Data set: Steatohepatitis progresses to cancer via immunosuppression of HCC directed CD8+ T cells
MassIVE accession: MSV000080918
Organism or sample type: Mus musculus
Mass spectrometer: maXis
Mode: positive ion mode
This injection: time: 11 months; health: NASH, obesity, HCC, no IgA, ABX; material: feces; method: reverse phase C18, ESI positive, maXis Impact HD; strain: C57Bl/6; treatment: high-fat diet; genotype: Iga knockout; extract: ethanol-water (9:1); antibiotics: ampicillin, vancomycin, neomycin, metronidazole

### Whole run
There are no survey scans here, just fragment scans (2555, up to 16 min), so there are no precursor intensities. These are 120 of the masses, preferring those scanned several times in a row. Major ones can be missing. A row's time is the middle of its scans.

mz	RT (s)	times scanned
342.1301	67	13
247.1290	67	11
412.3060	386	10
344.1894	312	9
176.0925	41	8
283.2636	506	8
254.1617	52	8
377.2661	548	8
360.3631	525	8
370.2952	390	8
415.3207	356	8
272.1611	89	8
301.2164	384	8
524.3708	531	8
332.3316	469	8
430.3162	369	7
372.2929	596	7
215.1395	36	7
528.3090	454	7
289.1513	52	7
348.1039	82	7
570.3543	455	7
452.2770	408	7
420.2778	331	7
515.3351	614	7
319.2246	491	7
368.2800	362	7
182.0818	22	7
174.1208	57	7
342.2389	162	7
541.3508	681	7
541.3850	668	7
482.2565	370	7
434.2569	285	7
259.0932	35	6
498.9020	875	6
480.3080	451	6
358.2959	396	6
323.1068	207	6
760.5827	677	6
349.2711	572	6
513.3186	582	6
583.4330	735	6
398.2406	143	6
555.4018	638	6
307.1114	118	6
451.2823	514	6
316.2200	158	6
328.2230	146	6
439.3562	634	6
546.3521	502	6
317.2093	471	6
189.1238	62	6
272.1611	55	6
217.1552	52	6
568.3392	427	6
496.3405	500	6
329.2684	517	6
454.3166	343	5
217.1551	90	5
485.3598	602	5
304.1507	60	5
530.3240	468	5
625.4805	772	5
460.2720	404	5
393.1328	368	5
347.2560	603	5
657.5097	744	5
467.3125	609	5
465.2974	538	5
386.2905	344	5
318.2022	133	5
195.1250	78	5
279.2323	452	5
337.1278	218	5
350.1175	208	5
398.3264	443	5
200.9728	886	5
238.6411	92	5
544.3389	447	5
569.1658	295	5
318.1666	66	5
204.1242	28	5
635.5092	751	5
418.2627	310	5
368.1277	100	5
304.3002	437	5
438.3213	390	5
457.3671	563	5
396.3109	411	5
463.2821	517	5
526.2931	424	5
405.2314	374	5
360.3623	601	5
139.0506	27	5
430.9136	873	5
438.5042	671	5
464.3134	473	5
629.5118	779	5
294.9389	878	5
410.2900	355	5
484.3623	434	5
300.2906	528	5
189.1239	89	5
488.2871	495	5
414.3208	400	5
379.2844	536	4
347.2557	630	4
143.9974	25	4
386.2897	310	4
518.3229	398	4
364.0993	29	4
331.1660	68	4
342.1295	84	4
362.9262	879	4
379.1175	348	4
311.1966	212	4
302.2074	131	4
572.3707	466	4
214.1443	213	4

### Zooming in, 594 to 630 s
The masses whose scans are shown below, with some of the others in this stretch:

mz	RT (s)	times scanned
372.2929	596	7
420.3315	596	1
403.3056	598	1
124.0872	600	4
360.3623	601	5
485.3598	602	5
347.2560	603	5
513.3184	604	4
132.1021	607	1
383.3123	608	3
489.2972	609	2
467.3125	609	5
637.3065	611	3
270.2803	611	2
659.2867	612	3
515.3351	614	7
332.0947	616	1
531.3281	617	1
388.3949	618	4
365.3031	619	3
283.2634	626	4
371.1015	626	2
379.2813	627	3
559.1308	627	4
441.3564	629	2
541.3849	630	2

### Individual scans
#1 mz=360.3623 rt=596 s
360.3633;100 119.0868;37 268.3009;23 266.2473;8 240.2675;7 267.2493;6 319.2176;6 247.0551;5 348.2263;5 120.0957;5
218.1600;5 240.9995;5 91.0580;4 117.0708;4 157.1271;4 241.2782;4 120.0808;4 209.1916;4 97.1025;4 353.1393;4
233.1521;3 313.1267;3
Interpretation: The ion is C25H46N+. Confidence 0.98.
Peak formulas, by exact mass: 97.1025: C7H13+ | 117.0708: C9H9+ | 119.0868: C9H11+ | 120.0808: C8H10N+ | 240.2675: C16H34N+ | 268.3009: C18H38N+ | 360.3633: C25H46N+ precursor

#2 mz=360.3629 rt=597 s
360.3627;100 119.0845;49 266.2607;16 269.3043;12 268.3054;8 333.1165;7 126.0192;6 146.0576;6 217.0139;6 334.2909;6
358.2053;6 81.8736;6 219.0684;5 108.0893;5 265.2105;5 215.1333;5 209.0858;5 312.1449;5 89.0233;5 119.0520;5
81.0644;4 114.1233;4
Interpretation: Tentative composition C25H46N+.

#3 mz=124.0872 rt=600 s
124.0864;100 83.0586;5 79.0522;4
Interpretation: The ion is C6H10N3+. A better scan would help confirm this.

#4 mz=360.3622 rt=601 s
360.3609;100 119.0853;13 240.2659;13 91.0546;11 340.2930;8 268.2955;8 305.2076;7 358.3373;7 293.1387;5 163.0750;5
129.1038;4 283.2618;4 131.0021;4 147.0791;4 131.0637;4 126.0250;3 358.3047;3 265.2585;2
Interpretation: The ion is C25H46N+.

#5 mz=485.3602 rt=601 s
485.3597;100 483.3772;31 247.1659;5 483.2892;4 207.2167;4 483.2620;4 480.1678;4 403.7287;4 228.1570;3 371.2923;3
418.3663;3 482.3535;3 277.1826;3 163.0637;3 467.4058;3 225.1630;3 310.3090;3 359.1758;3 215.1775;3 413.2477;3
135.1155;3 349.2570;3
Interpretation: Tentative composition C31H49O4+. A better scan would help confirm this.

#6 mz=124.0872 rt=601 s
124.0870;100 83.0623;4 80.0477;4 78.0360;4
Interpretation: Tentative composition C6H10N3+. A better scan would help confirm this.

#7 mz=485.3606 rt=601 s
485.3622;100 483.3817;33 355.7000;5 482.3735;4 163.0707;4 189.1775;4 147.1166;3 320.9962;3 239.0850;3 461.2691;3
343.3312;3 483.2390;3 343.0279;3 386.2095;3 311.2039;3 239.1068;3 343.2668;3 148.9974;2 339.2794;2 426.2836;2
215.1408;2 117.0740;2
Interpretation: Tentative composition C31H49O4+. A better scan would help confirm this.

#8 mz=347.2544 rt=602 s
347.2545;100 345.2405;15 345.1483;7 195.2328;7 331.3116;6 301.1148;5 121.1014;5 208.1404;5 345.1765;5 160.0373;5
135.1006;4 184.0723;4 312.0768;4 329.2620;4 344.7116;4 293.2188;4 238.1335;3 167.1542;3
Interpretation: Tentative composition C20H36NaO3+. A better scan would help confirm this.

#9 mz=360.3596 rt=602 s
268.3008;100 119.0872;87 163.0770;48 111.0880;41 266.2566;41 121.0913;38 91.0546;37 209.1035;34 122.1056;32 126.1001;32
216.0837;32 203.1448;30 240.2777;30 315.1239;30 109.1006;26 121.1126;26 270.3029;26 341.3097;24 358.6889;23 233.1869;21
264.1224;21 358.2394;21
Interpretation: Tentative composition C25H46N+. A better scan would help confirm this.

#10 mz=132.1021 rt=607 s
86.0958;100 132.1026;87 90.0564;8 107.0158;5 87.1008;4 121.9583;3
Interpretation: Likely formula C6H13NO2 ([M+H]+, ion C6H14NO2+). Confidence 0.96. Likely class: Carboxylic acids and derivatives.
Possible structures for C6H13NO2 [M+H]+ (probability): Leucine, CC(C)CC(N)C(=O)O: 0.27 | Isoleucine, CCC(C)C(N)C(=O)O: 0.06 | none of these: 0.67
Peak formulas, by exact mass: 86.0958: C5H12N+ | 90.0564: C3H8NO2+ | 132.1026: C6H14NO2+ precursor

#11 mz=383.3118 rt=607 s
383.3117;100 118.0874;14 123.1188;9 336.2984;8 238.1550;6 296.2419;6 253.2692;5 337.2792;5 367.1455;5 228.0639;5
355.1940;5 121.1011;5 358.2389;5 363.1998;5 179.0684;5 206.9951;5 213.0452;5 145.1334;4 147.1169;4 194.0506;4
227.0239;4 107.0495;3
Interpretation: Small ions: 147.1169 C11H15+, 118.0874 C5H12NO2+. Formula: undetermined. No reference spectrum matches.

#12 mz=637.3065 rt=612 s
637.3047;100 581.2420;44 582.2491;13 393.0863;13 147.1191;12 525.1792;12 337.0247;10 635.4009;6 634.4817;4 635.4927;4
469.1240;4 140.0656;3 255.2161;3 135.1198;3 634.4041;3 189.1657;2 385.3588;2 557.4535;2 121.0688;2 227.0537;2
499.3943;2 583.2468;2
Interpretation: Precursor loses C4H8 to 581.2420. Candidate ion formulas, none certain: C30H53O10S2+ 0.14. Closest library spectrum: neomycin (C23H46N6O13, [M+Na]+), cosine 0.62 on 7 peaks; too weak to name it.

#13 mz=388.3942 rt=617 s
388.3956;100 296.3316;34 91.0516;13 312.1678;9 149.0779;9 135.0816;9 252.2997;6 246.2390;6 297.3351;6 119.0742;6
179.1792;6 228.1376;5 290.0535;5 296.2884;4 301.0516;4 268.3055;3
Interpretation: [M]+ of C27H50N; a weak lead is N-Benzyldimethylstearyl ammonium, CCCCCCCCCCCCCCCCCC[N+](C)(C)Cc1ccccc1 or something close to it.

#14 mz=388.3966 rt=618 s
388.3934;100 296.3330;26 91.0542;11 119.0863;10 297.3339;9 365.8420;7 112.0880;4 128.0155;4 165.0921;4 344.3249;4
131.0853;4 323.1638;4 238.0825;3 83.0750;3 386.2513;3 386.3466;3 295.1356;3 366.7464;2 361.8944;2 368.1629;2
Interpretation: [M]+ of C27H50N; a weak lead is N-Benzyldimethylstearyl ammonium, CCCCCCCCCCCCCCCCCC[N+](C)(C)Cc1ccccc1 or something close to it. Confidence 0.63.
Possible structures for C27H50N [M]+ (probability): N-Benzyldimethylstearyl ammonium, CCCCCCCCCCCCCCCCCC[N+](C)(C)Cc1ccccc1: 0.43 | none of these: 0.57
Peak formulas, by exact mass: 91.0542: C7H7+ | 119.0863: C9H11+ | 131.0853: C10H11+ | 296.3330: C20H42N+ | 388.3934: C27H50N+ precursor

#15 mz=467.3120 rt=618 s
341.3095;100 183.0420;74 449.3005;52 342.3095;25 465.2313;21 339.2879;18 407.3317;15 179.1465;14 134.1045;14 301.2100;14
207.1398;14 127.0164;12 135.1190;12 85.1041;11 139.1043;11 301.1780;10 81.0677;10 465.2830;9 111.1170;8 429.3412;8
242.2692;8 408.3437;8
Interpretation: Tentative composition C23H48O7P+. A better scan would help confirm this.

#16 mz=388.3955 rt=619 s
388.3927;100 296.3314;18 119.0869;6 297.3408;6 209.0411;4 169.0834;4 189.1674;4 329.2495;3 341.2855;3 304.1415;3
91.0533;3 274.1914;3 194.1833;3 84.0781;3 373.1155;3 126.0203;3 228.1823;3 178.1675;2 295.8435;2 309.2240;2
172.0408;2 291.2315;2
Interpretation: [M]+ of C27H50N; a weak lead is N-Benzyldimethylstearyl ammonium, CCCCCCCCCCCCCCCCCC[N+](C)(C)Cc1ccccc1 or something close to it.

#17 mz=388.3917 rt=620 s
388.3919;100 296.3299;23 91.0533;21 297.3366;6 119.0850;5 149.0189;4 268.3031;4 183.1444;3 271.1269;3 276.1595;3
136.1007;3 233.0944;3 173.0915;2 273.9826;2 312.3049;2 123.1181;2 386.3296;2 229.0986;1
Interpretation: [M]+ of C27H50N; a weak lead is N-Benzyldimethylstearyl ammonium, CCCCCCCCCCCCCCCCCC[N+](C)(C)Cc1ccccc1 or something close to it. Confidence 0.57. Likely class: Benzene and substituted derivatives. A better scan would help confirm this.
Peak formulas, by exact mass: 91.0533: C7H7+ | 119.0850: C9H11+ | 123.1181: C9H15+ | 296.3299: C20H42N+ | 388.3919: C27H50N+ precursor

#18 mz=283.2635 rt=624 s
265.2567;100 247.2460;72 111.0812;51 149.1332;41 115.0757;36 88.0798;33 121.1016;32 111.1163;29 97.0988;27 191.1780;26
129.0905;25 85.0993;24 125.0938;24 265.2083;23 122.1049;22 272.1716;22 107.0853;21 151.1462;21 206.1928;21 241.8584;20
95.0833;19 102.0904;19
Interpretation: The ion is C18H35O2+.

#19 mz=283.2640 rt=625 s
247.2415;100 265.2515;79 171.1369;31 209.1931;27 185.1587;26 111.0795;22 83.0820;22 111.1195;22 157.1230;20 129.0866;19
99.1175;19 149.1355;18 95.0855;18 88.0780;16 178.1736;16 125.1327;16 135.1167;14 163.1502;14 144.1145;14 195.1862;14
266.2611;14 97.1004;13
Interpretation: The ion is C18H35O2+. Confidence 1.00.
Peak formulas, by exact mass: 95.0855: C7H11+ | 97.1004: C7H13+ | 99.1175: C7H15+ | 111.0795: C7H11O+ | 125.1327: C9H17+ | 135.1167: C10H15+ | 157.1230: C9H17O2+ | 171.1369: C10H19O2+ | 247.2415: C18H31+ | 265.2515: C18H33O+

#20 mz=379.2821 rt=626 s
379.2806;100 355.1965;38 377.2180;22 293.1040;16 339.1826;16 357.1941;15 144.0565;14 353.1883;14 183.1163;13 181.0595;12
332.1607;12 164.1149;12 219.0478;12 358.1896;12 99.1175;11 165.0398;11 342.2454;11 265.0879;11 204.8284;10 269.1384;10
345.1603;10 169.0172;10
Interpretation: The ion is C21H40NaO4+. A better scan would help confirm this. Some main peaks are unassigned, so the spectrum may be mixed.

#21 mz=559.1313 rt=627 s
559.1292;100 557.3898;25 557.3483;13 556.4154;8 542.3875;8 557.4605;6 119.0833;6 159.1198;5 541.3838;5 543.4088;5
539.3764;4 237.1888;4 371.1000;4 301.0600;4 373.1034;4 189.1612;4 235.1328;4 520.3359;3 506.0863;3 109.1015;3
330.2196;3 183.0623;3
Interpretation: Small ions: 109.1015 C8H13+. Formula: undetermined. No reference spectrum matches.

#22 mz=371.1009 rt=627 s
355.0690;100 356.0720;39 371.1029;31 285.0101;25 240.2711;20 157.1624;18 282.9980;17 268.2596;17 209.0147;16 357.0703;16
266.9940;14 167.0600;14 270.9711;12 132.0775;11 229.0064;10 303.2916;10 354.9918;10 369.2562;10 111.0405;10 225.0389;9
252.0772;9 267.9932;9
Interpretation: Reads as siloxane background ion. A better scan would help confirm this. Confidence 0.93.

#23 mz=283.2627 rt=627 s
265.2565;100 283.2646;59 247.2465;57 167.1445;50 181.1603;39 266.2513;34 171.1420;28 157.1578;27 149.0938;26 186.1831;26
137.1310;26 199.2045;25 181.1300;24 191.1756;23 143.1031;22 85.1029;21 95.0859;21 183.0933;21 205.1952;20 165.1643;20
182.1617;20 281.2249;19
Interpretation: The ion is C18H35O2+. Some main peaks are unassigned, so the spectrum may be mixed.

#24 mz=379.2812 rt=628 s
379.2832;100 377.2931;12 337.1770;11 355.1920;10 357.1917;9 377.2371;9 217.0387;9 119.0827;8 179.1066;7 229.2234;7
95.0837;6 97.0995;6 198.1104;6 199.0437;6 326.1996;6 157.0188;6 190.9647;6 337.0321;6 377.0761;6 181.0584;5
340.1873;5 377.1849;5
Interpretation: The ion is C21H40NaO4+. A better scan would help confirm this.

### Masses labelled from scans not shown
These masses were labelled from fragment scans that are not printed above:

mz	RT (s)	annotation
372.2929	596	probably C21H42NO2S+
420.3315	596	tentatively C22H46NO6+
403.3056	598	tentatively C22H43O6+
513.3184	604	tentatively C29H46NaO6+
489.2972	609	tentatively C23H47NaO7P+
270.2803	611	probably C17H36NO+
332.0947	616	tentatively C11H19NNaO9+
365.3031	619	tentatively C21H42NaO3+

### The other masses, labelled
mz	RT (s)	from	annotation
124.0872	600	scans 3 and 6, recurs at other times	probably C6H10N3+ (perhaps background, or a peak's tail)
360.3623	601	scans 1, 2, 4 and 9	C25H46N+
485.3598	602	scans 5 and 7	tentatively C31H49O4+
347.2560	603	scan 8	tentatively C20H36NaO3+
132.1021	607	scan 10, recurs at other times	probably C6H13NO2 [M+H]+ (perhaps background, or a peak's tail)
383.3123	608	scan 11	unknown
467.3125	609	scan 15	tentatively C23H48O7P+
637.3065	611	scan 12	unknown
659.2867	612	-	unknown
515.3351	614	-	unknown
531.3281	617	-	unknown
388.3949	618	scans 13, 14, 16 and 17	tentatively N-Benzyldimethylstearyl ammonium or an isomer, C27H50N [M]+, usually a lab contaminant
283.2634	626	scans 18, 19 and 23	probably C18H35O2+
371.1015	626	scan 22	probably a siloxane background ion
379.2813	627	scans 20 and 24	probably C21H40NaO4+ (the spectrum may be mixed)
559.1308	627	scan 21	unknown
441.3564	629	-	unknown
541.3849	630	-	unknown